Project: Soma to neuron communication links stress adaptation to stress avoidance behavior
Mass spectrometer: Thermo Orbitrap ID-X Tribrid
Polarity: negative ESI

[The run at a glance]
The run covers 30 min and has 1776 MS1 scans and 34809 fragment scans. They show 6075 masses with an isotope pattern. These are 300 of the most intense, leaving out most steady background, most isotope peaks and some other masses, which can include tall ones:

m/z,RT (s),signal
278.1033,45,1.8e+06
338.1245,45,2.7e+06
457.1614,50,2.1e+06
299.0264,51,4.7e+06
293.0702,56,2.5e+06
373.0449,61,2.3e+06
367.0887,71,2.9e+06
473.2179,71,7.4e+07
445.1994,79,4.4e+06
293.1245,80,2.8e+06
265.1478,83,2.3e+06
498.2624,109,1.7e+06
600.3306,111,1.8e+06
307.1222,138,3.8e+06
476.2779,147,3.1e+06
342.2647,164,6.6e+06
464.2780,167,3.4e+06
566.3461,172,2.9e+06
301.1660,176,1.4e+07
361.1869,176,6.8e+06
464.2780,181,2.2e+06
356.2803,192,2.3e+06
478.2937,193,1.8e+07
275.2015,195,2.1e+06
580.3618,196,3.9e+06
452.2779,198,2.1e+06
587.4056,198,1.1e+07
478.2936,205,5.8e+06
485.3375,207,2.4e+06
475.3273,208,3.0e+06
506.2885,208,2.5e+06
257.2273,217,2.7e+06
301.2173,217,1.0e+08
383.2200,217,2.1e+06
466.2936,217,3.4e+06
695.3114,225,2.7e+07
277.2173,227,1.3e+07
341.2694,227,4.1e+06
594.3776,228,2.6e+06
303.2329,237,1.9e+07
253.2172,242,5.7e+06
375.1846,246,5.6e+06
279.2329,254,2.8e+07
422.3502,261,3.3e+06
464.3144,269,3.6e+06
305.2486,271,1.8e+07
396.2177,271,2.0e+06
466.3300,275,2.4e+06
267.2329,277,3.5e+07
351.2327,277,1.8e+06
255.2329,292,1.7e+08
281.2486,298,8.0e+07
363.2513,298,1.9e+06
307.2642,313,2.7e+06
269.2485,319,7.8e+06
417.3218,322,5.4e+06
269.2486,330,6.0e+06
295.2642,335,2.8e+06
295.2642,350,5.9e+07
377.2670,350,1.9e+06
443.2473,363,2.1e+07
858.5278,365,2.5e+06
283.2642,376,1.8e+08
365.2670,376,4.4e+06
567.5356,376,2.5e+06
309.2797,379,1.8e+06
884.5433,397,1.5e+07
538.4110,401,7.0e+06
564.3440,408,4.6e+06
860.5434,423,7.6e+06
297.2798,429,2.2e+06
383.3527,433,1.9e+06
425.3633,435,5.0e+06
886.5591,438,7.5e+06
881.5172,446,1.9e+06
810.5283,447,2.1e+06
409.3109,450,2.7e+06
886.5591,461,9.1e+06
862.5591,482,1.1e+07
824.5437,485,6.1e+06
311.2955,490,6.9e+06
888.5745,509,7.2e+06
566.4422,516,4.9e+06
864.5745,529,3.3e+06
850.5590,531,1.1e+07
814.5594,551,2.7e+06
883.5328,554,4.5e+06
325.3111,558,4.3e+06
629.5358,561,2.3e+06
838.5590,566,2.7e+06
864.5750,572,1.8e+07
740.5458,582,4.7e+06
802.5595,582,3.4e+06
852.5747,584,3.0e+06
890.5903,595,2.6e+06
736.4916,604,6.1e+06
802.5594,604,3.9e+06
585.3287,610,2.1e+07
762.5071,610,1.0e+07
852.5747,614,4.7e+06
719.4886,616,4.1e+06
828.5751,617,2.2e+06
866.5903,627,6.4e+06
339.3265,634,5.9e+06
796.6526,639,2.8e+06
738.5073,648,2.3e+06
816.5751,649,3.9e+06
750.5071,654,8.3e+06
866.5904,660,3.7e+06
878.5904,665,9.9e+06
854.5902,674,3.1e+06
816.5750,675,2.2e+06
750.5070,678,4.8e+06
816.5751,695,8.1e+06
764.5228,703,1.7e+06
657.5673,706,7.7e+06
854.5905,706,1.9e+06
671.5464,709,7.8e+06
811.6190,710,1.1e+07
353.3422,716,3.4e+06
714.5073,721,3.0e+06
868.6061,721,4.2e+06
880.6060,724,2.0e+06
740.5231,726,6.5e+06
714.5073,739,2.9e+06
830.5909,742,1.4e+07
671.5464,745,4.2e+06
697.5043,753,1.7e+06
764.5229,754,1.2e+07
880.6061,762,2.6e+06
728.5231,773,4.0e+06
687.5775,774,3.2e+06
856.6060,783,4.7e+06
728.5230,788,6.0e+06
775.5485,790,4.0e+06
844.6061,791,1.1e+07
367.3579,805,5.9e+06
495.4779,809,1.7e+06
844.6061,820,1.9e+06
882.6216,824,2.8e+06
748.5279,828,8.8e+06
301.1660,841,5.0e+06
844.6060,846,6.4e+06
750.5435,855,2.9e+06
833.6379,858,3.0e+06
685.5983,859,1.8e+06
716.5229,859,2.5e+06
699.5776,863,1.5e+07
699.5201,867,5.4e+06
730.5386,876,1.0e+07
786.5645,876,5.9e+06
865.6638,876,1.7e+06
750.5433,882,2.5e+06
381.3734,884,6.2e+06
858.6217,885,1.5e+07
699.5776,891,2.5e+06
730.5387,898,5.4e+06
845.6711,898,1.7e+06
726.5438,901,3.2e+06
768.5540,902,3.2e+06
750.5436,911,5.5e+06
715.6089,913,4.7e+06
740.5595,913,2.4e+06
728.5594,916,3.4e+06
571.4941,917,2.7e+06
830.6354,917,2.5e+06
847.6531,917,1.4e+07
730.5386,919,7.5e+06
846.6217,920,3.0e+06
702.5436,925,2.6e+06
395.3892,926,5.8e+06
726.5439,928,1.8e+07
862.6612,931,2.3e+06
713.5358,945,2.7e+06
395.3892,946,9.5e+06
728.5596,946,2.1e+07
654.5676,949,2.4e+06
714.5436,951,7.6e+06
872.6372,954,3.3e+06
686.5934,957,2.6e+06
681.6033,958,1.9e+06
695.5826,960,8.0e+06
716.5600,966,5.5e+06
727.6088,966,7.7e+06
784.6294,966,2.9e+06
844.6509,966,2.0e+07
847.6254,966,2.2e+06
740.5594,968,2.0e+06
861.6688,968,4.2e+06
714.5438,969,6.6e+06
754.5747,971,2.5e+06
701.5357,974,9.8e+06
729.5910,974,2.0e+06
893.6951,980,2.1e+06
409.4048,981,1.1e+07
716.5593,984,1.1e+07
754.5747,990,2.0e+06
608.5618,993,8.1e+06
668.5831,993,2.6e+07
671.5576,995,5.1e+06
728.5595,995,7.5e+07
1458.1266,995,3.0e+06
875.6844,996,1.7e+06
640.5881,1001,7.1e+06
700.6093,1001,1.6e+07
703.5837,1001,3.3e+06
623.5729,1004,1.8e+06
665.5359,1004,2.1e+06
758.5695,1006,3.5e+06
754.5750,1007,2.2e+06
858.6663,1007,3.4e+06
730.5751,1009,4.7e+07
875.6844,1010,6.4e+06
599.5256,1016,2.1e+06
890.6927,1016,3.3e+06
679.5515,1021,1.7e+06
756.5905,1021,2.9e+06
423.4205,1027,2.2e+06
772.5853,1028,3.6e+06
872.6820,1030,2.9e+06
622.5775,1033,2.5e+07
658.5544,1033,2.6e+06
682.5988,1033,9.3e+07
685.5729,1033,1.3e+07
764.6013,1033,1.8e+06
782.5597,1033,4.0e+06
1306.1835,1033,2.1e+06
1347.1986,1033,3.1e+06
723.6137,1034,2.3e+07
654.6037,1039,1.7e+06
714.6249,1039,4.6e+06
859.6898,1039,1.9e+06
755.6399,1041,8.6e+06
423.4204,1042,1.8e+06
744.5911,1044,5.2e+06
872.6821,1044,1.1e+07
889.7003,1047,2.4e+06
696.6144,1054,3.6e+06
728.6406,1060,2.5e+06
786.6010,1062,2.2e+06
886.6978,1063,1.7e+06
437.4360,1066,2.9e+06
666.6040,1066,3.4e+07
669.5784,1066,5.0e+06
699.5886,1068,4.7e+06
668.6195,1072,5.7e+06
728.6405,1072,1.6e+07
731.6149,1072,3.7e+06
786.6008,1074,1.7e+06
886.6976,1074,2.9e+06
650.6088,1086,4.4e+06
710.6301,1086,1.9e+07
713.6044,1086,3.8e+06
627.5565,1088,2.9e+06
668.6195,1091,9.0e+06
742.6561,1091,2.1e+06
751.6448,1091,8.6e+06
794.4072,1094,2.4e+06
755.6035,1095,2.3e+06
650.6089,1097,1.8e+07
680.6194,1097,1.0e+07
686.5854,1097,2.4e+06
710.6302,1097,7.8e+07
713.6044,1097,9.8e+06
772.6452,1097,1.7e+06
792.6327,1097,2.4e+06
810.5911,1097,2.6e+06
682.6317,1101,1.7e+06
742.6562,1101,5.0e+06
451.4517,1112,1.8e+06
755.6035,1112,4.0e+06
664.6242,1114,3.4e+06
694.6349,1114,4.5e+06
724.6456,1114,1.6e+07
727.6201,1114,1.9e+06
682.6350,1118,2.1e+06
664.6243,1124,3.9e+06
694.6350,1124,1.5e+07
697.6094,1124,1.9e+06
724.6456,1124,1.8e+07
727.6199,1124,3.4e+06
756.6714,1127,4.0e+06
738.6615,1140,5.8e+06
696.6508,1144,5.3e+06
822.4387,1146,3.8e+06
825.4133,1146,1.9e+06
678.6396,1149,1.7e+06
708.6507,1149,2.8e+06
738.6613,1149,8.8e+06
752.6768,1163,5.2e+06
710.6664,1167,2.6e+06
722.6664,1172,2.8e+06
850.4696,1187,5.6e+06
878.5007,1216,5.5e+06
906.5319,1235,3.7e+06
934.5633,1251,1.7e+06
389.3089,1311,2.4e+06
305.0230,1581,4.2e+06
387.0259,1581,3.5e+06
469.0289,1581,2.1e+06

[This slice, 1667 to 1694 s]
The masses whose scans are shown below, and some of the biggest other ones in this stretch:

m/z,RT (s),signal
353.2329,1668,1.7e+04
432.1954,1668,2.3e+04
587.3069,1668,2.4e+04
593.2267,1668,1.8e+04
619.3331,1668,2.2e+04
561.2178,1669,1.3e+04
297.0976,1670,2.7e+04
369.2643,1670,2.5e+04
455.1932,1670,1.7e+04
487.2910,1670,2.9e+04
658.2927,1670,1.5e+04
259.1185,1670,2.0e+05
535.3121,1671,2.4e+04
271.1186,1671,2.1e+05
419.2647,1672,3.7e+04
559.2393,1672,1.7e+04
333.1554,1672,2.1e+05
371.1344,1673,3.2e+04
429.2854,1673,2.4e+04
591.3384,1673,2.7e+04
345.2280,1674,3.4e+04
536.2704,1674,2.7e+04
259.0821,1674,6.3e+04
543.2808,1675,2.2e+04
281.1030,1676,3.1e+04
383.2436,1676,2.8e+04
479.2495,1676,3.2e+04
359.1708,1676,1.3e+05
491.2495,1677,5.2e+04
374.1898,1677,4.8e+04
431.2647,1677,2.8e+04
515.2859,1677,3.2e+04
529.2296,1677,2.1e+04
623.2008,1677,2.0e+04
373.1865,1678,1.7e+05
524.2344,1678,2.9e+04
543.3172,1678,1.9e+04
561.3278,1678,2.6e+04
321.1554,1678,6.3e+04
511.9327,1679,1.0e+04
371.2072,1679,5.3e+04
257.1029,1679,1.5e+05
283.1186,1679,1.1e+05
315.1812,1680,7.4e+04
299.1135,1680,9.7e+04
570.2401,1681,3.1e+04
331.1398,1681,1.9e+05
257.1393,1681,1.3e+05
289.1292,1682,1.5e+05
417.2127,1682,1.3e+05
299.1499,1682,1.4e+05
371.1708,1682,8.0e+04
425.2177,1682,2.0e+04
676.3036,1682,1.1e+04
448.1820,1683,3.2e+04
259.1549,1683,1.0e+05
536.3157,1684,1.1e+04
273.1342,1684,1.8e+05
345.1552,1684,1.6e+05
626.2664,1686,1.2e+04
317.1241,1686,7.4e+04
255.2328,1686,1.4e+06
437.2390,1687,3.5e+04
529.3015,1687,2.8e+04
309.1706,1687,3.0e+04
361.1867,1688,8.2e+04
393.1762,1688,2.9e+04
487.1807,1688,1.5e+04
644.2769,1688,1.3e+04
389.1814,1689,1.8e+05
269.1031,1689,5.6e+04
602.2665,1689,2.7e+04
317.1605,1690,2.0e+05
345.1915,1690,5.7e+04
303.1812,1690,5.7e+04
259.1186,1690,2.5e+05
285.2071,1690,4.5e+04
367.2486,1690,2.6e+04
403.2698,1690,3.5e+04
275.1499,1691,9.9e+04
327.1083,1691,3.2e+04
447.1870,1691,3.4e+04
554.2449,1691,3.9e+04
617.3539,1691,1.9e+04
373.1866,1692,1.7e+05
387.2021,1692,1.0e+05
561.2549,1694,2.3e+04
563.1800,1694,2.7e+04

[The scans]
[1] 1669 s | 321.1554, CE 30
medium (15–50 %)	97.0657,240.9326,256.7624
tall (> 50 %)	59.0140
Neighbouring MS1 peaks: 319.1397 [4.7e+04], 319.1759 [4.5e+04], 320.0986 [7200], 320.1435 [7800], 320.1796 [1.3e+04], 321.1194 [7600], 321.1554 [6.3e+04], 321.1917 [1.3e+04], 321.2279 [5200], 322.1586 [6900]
Ion formula C14H25O8-; adduct and structure open. Confidence 0.91.
Fragment ions: 97.0657 C6H9O- | 59.0140 C2H3O2-

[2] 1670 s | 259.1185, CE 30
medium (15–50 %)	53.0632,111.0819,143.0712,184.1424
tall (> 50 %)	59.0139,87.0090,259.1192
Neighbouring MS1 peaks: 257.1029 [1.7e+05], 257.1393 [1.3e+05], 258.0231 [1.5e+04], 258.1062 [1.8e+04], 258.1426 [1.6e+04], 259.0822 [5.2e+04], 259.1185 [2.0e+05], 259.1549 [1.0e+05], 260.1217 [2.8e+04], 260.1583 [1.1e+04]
Ion formula C12H19O6-; adduct and structure open. Confidence 0.99.
Fragment ions: 259.1192 precursor | 143.0712 C7H11O3- | 111.0819 C7H11O- | 87.0090 C3H3O3- | 59.0139 C2H3O2-

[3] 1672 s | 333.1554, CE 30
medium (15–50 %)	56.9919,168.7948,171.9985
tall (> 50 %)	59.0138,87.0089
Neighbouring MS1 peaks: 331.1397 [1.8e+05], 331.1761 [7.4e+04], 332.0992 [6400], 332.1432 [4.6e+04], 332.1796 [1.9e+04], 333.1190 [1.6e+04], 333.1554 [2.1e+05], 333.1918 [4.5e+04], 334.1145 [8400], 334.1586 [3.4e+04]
Ion formula C15H25O8-; adduct and structure open. Confidence 0.91.
Fragment ions: 87.0089 C3H3O3- | 59.0138 C2H3O2-

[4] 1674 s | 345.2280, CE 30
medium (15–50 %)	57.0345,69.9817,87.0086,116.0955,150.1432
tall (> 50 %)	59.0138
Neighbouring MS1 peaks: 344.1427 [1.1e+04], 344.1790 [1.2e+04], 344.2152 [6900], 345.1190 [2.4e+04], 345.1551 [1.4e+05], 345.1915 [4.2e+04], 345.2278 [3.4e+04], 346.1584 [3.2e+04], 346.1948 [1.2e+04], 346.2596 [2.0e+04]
Tentative composition C18H33O6-. Confidence 0.85. The spectrum may be mixed.
Fragment ions: 87.0086 C3H3O3- | 59.0138 C2H3O2- | 57.0345 C3H5O-

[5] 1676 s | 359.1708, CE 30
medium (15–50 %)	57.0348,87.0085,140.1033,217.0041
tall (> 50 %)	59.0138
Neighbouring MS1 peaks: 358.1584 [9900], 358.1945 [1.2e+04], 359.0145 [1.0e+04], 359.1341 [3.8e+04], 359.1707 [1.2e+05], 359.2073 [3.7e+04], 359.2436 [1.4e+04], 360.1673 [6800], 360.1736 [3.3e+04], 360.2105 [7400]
Ion formula C17H27O8-; adduct and structure open. Confidence 0.93.
Fragment ions: 87.0085 C3H3O3- | 59.0138 C2H3O2- | 57.0348 C3H5O-

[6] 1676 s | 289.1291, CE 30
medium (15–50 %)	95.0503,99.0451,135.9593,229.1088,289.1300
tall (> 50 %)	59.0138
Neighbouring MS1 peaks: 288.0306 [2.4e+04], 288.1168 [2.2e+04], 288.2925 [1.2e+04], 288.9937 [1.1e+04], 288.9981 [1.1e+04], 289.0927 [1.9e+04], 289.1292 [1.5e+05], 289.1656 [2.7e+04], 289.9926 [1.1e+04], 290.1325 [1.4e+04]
Ion formula C13H21O7-; adduct and structure open. Confidence 0.97.
Fragment ions: 289.1300 precursor | 229.1088 C11H17O5- (C2H4O2 lost) | 99.0451 C5H7O2- | 95.0503 C6H7O- | 59.0138 C2H3O2-

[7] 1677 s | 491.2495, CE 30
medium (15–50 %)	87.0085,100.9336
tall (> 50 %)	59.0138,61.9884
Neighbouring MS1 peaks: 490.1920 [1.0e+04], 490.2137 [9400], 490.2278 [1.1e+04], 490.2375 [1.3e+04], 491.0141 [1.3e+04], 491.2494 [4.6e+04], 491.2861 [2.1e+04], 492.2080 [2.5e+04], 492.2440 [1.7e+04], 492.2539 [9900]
Ion formula C23H39O11-; adduct and structure open. This ion alone may not settle the call. Confidence 0.95.
Fragment ions: 87.0085 C3H3O3- | 59.0138 C2H3O2-

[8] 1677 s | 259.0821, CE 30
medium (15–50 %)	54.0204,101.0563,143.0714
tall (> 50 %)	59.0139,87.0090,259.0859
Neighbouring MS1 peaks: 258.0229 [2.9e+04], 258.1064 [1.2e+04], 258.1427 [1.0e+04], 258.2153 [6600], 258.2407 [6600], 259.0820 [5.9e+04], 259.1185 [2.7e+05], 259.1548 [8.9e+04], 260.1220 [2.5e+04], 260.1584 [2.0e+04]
Ion formula C11H15O7-; adduct and structure open. Confidence 0.91.
Fragment ions: 143.0714 C7H11O3- | 87.0090 C3H3O3- | 59.0139 C2H3O2-
Candidates for C11H16O7 [M-H]-, with the chance of each: CC(=O)C1(O)OC(C)C(O)(C(C)=O)C1(O)C(C)=O (9%) | CC(C)CC(=O)OCC(O)C1OC(=O)C(O)=C1O (6%) | CC(=O)OC1C(C)OC(O)(C(C)=O)C1(O)C(C)=O (5%) | none of these (80%)

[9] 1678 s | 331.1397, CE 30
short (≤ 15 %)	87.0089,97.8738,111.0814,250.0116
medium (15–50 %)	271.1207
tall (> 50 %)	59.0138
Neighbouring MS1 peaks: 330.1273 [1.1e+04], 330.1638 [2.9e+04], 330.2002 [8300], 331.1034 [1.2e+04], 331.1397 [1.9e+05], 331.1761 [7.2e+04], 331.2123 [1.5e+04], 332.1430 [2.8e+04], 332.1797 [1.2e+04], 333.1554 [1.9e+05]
Ion formula C15H23O8-; adduct and structure open. Confidence 0.99.
Fragment ions: 111.0814 C7H11O- | 87.0089 C3H3O3- | 59.0138 C2H3O2-

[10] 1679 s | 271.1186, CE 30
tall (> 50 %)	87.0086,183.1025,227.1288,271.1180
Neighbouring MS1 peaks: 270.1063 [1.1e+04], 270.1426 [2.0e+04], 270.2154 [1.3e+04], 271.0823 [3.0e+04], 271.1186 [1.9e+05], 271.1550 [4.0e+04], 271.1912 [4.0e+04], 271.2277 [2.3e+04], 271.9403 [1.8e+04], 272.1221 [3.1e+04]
Ion formula C13H19O6-; adduct and structure open. Confidence 0.97.
Fragment ions: 271.1180 precursor | 227.1288 C12H19O4- (CO2 lost) | 183.1025 C10H15O3- (C3H4O3 lost) | 87.0086 C3H3O3-

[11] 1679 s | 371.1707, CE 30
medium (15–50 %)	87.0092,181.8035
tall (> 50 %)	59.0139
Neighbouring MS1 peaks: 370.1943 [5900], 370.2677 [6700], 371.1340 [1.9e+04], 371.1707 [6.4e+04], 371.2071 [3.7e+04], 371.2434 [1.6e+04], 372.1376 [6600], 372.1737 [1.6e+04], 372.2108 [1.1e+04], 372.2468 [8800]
Ion formula C18H27O8-; adduct and structure open. Confidence 0.91.
Fragment ions: 87.0092 C3H3O3- | 59.0139 C2H3O2-

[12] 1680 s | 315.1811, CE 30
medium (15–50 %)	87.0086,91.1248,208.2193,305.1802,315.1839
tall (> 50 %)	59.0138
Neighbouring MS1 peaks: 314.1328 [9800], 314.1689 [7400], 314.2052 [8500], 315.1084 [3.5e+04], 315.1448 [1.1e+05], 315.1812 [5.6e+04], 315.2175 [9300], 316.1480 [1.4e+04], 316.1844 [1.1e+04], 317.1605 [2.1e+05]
Ion formula C16H27O6-; adduct and structure open. Confidence 0.91.
Fragment ions: 315.1839 precursor | 87.0086 C3H3O3- | 59.0138 C2H3O2-

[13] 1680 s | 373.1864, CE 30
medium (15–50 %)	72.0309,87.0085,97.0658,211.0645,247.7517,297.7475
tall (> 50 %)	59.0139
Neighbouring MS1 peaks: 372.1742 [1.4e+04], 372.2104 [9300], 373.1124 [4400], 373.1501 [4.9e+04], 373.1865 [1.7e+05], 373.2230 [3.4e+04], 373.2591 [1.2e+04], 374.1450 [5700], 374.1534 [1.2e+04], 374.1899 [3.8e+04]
Ion formula C18H29O8-; adduct and structure open. Confidence 0.98.
Fragment ions: 97.0658 C6H9O- | 87.0085 C3H3O3- | 59.0139 C2H3O2-

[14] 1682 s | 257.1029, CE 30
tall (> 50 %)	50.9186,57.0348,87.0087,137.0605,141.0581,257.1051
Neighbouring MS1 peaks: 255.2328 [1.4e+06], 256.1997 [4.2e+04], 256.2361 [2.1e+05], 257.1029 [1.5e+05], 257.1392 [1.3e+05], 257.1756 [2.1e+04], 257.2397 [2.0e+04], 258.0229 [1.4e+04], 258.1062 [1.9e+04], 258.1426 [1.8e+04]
Ion formula C12H17O6-; adduct and structure open. Confidence 0.97.
Fragment ions: 257.1051 precursor | 137.0605 C8H9O2- | 87.0087 C3H3O3- | 57.0348 C3H5O-

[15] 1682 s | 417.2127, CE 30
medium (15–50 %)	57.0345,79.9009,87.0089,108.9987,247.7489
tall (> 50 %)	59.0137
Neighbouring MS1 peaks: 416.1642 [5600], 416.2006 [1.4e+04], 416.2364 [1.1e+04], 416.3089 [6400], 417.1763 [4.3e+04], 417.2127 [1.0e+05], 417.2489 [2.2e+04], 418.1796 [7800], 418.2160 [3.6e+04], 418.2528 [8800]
Ion formula C20H33O9-; adduct and structure open. Confidence 0.97.
Fragment ions: 87.0089 C3H3O3- | 59.0137 C2H3O2- | 57.0345 C3H5O-

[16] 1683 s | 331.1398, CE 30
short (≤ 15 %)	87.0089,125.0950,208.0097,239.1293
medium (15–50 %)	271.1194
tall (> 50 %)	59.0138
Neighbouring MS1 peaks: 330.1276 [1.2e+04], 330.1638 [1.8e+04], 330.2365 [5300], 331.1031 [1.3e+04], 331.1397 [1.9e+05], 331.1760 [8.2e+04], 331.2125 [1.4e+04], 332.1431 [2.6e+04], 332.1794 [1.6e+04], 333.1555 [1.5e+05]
Ion formula C15H23O8-; adduct and structure open. Confidence 0.92.
Fragment ions: 271.1194 C13H19O6- (C2H4O2 lost) | 239.1293 C13H19O4- (C2H4O4 lost) | 87.0089 C3H3O3- | 59.0138 C2H3O2-

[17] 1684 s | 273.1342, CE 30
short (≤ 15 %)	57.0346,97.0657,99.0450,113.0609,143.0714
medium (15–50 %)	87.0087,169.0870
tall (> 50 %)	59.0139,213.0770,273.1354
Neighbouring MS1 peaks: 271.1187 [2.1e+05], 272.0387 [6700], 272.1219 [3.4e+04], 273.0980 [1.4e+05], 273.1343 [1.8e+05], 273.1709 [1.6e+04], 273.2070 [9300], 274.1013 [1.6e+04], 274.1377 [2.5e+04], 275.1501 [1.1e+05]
Ion formula C13H21O6-; adduct and structure open. Confidence 1.00.
Fragment ions: 273.1354 precursor | 213.0770 C10H13O5- (C3H8O lost) | 169.0870 C9H13O3- | 143.0714 C7H11O3- | 113.0609 C6H9O2- | 99.0450 C5H7O2- | 97.0657 C6H9O- | 87.0087 C3H3O3- | 59.0139 C2H3O2- | 57.0346 C3H5O-

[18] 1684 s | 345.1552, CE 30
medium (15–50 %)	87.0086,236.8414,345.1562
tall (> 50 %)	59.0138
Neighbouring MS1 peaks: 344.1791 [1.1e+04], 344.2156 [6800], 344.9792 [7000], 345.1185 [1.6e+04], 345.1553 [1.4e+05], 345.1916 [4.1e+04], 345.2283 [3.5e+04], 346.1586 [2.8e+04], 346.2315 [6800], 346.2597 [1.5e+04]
Ion formula C16H25O8-; adduct and structure open. Confidence 0.91.
Fragment ions: 345.1562 precursor | 87.0086 C3H3O3- | 59.0138 C2H3O2-

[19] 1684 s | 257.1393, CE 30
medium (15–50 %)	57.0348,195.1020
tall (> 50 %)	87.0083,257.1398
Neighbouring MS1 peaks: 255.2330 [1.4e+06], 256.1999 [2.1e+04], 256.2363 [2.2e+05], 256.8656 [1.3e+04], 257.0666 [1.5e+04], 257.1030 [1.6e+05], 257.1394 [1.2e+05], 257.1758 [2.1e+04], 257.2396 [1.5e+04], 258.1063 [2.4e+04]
Ion formula C13H21O5-; adduct and structure open. Confidence 0.96.
Fragment ions: 257.1398 precursor | 195.1020 C11H15O3- (C2H6O2 lost) | 87.0083 C3H3O3- | 57.0348 C3H5O-

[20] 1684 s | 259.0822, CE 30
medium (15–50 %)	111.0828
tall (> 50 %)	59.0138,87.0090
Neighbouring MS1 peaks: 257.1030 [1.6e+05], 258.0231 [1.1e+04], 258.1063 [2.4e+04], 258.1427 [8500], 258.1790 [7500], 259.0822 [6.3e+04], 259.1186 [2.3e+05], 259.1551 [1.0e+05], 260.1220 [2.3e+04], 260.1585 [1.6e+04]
Ion formula C11H15O7-; adduct and structure open. Confidence 0.99.
Fragment ions: 87.0090 C3H3O3- | 59.0138 C2H3O2-

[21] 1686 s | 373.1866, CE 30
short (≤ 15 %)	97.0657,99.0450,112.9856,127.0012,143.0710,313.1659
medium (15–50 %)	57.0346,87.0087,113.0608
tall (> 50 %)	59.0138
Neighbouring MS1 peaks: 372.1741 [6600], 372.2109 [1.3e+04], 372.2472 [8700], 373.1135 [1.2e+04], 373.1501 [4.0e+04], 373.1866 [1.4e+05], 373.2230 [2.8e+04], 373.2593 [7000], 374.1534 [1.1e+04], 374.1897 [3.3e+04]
Ion formula C18H29O8-; adduct and structure open. Confidence 1.00.
Fragment ions: 313.1659 C16H25O6- (C2H4O2 lost) | 143.0710 C7H11O3- | 113.0608 C6H9O2- | 99.0450 C5H7O2- | 97.0657 C6H9O- | 87.0087 C3H3O3- | 59.0138 C2H3O2- | 57.0346 C3H5O-

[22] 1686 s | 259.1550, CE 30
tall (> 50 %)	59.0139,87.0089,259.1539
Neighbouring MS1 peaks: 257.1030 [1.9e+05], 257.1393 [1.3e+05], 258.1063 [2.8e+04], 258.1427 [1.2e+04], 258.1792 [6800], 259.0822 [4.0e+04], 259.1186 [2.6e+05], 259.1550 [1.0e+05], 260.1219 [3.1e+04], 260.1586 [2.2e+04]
Ion formula C13H23O5-; adduct and structure open. Confidence 0.99.
Fragment ions: 259.1539 precursor | 87.0089 C3H3O3- | 59.0139 C2H3O2-

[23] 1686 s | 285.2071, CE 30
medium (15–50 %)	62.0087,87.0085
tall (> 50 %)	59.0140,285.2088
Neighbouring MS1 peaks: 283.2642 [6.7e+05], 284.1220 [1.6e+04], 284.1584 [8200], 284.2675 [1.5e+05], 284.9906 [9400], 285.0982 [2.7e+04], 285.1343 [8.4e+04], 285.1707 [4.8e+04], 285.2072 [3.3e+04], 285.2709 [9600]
Ion formula C16H29O4-; adduct and structure open. Confidence 0.95.
Fragment ions: 285.2088 precursor | 87.0085 C3H3O3- | 59.0140 C2H3O2-

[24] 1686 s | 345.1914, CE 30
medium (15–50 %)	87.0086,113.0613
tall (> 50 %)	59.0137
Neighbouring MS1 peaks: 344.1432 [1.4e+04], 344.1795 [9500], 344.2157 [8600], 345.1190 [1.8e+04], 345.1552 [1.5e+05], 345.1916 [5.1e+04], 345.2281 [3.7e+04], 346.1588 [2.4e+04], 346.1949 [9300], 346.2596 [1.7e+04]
Ion formula C17H29O7-; adduct and structure open. Confidence 0.97.
Fragment ions: 113.0613 C6H9O2- | 87.0086 C3H3O3- | 59.0137 C2H3O2-

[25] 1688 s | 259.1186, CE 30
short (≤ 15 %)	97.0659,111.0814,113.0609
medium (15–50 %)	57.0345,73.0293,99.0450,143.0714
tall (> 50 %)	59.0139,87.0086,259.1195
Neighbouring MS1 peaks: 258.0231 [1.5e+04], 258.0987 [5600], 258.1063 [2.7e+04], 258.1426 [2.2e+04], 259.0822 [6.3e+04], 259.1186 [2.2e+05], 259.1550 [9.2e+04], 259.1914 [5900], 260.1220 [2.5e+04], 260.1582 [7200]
Ion formula C12H19O6-; adduct and structure open. Confidence 1.00.
Fragment ions: 259.1195 precursor | 143.0714 C7H11O3- | 113.0609 C6H9O2- | 111.0814 C7H11O- | 99.0450 C5H7O2- | 97.0659 C6H9O- | 87.0086 C3H3O3- | 73.0293 C3H5O2- | 59.0139 C2H3O2- | 57.0345 C3H5O-

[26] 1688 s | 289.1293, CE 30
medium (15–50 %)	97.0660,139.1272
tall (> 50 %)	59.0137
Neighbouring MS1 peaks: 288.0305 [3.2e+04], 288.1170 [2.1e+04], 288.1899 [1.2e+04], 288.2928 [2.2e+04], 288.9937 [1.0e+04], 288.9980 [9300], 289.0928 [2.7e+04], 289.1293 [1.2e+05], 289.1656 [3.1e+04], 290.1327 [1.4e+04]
Tentative composition C13H21O7-. A better scan would help confirm this. Confidence 0.89.
Fragment ions: 97.0660 C6H9O- | 59.0137 C2H3O2-

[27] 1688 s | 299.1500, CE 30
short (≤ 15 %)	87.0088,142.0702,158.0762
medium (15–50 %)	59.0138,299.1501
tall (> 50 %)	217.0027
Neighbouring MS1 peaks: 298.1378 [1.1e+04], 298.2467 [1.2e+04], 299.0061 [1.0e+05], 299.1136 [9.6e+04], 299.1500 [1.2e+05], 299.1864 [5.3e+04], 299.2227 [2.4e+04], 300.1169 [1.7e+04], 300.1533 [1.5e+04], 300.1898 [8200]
Tentative composition C15H23O6-. This ion alone may not settle the call. Some main peaks are unassigned, so the spectrum may be mixed. The spectrum may be mixed.

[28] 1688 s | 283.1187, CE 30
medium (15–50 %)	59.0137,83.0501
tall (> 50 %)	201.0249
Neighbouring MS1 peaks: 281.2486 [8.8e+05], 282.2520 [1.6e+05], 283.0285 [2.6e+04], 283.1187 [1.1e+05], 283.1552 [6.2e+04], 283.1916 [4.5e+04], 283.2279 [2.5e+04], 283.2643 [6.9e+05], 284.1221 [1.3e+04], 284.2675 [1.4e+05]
Tentative composition C14H19O6-. A better scan would help confirm this. The spectrum may be mixed.

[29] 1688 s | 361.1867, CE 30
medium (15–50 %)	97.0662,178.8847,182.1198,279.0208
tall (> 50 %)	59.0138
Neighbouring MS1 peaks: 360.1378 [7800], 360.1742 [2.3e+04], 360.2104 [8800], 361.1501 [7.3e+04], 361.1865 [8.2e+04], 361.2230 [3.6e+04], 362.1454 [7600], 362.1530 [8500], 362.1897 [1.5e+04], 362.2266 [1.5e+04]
Ion formula C17H29O8-; adduct and structure open. Confidence 0.93.
Fragment ions: 97.0662 C6H9O- | 59.0138 C2H3O2-

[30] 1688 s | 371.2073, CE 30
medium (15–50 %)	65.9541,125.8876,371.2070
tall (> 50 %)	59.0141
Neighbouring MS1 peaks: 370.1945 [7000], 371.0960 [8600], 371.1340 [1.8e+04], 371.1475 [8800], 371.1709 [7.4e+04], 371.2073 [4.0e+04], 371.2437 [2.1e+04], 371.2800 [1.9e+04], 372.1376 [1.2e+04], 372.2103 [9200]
Tentative composition C19H31O7-. Confidence 0.85. The spectrum may be mixed.
Fragment ions: 371.2070 precursor | 59.0141 C2H3O2-

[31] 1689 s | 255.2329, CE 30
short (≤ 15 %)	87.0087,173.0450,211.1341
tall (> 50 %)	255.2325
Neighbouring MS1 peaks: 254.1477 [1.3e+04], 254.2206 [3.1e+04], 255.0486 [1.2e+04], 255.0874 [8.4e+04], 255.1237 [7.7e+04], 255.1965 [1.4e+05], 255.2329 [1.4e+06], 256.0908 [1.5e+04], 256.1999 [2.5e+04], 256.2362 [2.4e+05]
Tentative composition C16H31O2-. A better scan would help confirm this.

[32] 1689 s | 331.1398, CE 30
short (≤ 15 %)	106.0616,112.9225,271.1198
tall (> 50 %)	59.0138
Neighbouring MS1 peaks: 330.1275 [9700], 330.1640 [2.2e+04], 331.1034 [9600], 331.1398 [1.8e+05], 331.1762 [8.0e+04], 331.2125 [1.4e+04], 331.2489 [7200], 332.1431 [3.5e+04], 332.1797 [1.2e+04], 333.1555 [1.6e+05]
Tentative composition C15H23O8-. Confidence 0.85.
Fragment ions: 59.0138 C2H3O2-

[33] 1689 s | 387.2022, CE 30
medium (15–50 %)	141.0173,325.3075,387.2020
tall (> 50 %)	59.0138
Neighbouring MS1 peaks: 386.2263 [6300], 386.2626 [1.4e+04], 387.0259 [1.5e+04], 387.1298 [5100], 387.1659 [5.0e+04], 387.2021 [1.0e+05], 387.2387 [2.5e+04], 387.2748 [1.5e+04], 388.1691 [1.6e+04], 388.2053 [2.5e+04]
Ion formula C19H31O8-; adduct and structure open. A better scan would help confirm this. Confidence 0.96. The spectrum may be mixed.
Fragment ions: 387.2020 precursor | 59.0138 C2H3O2-

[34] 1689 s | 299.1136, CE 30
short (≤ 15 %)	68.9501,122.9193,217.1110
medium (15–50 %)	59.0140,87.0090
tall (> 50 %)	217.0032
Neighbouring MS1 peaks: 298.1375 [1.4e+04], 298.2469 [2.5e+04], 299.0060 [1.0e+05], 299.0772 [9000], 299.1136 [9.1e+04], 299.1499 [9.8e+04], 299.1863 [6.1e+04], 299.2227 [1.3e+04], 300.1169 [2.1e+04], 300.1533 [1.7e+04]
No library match. No confident formula. The spectrum may be mixed.

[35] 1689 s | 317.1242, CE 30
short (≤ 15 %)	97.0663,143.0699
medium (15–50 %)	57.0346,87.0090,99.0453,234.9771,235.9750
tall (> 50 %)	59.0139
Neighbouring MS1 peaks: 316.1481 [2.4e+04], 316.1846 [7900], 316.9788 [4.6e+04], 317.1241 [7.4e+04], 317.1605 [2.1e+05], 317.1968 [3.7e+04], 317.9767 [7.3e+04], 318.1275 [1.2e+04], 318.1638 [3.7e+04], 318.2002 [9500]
Tentative composition C14H21O8-. This spectrum alone may not be enough to confirm it. Confidence 0.67. The spectrum may be mixed.
Fragment ions: 99.0453 C5H7O2- | 97.0663 C6H9O- | 87.0090 C3H3O3- | 59.0139 C2H3O2- | 57.0346 C3H5O-

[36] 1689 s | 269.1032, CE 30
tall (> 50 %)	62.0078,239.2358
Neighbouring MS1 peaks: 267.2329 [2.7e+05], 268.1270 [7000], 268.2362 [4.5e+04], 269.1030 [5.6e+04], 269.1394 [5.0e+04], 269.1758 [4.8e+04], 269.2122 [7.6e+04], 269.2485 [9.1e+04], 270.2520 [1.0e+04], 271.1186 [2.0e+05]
Tentative composition C13H17O6-. A better scan would help confirm this. The spectrum may be mixed.

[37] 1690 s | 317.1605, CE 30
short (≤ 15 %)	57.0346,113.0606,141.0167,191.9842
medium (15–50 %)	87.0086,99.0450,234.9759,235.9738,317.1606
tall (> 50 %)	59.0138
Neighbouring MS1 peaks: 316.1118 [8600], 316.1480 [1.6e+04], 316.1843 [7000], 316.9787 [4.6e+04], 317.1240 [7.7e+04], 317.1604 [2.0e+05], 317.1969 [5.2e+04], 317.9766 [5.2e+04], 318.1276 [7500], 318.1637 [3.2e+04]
Tentative composition C15H25O7-. Confidence 0.84.
Fragment ions: 317.1606 precursor | 113.0606 C6H9O2- | 99.0450 C5H7O2- | 87.0086 C3H3O3- | 59.0138 C2H3O2- | 57.0346 C3H5O-

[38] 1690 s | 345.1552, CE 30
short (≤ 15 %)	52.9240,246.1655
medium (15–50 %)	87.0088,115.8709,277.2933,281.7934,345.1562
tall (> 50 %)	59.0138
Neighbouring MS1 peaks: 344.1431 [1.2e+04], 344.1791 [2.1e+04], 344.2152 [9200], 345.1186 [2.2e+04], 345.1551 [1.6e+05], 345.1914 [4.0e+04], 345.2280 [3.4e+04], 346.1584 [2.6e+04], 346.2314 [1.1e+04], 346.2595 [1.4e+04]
Tentative composition C16H25O8-. Confidence 0.65.
Fragment ions: 345.1562 precursor | 87.0088 C3H3O3- | 59.0138 C2H3O2-

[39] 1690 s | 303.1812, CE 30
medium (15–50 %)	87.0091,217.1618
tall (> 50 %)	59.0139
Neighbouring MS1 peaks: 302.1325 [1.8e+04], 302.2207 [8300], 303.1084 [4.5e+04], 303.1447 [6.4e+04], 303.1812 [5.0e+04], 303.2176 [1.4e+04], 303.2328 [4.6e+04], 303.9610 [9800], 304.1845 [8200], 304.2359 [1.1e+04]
Ion formula C15H27O6-; adduct and structure open. Confidence 0.94.
Fragment ions: 87.0091 C3H3O3- | 59.0139 C2H3O2-

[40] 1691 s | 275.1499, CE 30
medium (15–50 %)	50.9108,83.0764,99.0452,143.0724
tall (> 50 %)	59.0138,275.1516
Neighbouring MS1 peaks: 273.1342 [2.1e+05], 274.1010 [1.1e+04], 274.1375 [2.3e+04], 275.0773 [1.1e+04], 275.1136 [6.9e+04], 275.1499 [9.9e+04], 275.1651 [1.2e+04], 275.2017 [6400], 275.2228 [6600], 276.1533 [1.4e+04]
Ion formula C13H23O6-; adduct and structure open. Confidence 0.90.
Fragment ions: 275.1516 precursor | 99.0452 C5H7O2- | 59.0138 C2H3O2-

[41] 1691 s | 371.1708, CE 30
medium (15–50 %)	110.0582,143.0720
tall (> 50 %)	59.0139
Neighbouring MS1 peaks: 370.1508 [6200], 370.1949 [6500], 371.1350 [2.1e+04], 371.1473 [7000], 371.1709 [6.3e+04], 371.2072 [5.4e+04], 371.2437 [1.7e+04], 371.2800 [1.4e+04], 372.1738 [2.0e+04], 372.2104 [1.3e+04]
Ion formula C18H27O8-; adduct and structure open. Confidence 0.91.
Fragment ions: 143.0720 C7H11O3- | 59.0139 C2H3O2-

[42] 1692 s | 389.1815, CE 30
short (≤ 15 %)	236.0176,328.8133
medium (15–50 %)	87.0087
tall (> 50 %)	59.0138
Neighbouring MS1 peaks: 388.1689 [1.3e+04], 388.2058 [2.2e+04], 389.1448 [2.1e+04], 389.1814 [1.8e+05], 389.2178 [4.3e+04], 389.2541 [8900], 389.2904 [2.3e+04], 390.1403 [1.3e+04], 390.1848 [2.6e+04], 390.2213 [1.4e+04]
Ion formula C18H29O9-; adduct and structure open. Confidence 0.90.
Fragment ions: 236.0176 C7H8O9-• | 87.0087 C3H3O3- | 59.0138 C2H3O2-

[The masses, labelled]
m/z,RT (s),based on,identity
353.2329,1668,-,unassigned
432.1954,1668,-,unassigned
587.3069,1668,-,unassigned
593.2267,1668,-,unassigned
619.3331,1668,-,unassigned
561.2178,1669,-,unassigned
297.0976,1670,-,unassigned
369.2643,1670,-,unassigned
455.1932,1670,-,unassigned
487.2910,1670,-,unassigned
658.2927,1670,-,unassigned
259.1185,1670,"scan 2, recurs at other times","C12H19O6- (perhaps background, or a peak's tail)"
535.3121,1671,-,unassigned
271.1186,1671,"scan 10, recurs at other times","C13H19O6- (perhaps background, or a peak's tail)"
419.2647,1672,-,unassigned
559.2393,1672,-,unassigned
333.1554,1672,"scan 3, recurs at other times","C15H25O8- (perhaps background, or a peak's tail)"
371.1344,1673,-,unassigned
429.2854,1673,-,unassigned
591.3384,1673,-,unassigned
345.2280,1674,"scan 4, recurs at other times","tentatively C18H33O6- (the spectrum may be mixed) (perhaps background, or a peak's tail)"
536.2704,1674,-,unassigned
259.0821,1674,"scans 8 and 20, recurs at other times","C11H15O7- (perhaps background, or a peak's tail)"
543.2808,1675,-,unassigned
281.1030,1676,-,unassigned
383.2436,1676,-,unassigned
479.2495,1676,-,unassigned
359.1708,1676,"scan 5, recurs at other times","C17H27O8- (perhaps background, or a peak's tail)"
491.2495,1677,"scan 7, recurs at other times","probably C23H39O11- (perhaps background, or a peak's tail)"
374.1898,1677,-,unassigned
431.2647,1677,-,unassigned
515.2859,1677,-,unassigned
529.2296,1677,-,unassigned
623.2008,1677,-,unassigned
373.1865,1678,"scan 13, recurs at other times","C18H29O8- (perhaps background, or a peak's tail)"
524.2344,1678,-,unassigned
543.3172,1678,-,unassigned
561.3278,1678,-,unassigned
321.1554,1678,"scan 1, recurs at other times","C14H25O8- (perhaps background, or a peak's tail)"
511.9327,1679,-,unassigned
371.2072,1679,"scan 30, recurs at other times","tentatively C19H31O7- (the spectrum may be mixed) (perhaps background, or a peak's tail)"
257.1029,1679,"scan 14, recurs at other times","C12H17O6- (perhaps background, or a peak's tail)"
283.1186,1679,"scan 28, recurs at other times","tentatively C14H19O6- (the spectrum may be mixed) (perhaps background, or a peak's tail)"
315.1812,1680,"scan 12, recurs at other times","C16H27O6- (perhaps background, or a peak's tail)"
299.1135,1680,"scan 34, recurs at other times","unassigned (perhaps background, or a peak's tail)"
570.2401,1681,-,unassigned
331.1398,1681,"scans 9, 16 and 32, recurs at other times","C15H23O8- (perhaps background, or a peak's tail)"
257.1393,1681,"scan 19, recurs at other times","C13H21O5- (perhaps background, or a peak's tail)"
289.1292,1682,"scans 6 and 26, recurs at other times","C13H21O7- (perhaps background, or a peak's tail)"
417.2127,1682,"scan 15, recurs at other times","C20H33O9- (perhaps background, or a peak's tail)"
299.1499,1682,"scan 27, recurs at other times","tentatively C15H23O6- (the spectrum may be mixed) (perhaps background, or a peak's tail)"
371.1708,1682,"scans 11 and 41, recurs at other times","C18H27O8- (perhaps background, or a peak's tail)"
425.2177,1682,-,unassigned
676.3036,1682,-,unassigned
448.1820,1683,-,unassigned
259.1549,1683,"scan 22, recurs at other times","C13H23O5- (perhaps background, or a peak's tail)"
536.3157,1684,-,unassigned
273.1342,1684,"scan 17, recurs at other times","C13H21O6- (perhaps background, or a peak's tail)"
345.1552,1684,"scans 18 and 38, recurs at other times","C16H25O8- (perhaps background, or a peak's tail)"
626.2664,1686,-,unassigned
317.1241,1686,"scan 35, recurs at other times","tentatively C14H21O8- (the spectrum may be mixed) (perhaps background, or a peak's tail)"
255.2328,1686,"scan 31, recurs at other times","tentatively C16H31O2- (perhaps background, or a peak's tail)"
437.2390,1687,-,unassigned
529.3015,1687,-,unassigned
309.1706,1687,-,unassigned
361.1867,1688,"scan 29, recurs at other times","C17H29O8- (perhaps background, or a peak's tail)"
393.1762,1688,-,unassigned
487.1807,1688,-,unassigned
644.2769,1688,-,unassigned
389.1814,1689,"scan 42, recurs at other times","C18H29O9- (perhaps background, or a peak's tail)"
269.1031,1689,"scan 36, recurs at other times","tentatively C13H17O6- (the spectrum may be mixed) (perhaps background, or a peak's tail)"
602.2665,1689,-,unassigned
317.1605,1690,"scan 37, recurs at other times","tentatively C15H25O7- (perhaps background, or a peak's tail)"
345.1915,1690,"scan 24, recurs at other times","C17H29O7- (perhaps background, or a peak's tail)"
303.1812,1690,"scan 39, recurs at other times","C15H27O6- (perhaps background, or a peak's tail)"
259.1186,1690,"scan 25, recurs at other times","C12H19O6- (perhaps background, or a peak's tail)"
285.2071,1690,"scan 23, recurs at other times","C16H29O4- (perhaps background, or a peak's tail)"
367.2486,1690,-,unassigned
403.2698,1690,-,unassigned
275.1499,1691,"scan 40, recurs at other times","C13H23O6- (perhaps background, or a peak's tail)"
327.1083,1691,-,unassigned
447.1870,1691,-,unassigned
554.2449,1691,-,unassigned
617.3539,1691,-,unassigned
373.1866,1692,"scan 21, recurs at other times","C18H29O8- (perhaps background, or a peak's tail)"
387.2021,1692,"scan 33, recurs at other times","probably C19H31O8- (the spectrum may be mixed) (perhaps background, or a peak's tail)"
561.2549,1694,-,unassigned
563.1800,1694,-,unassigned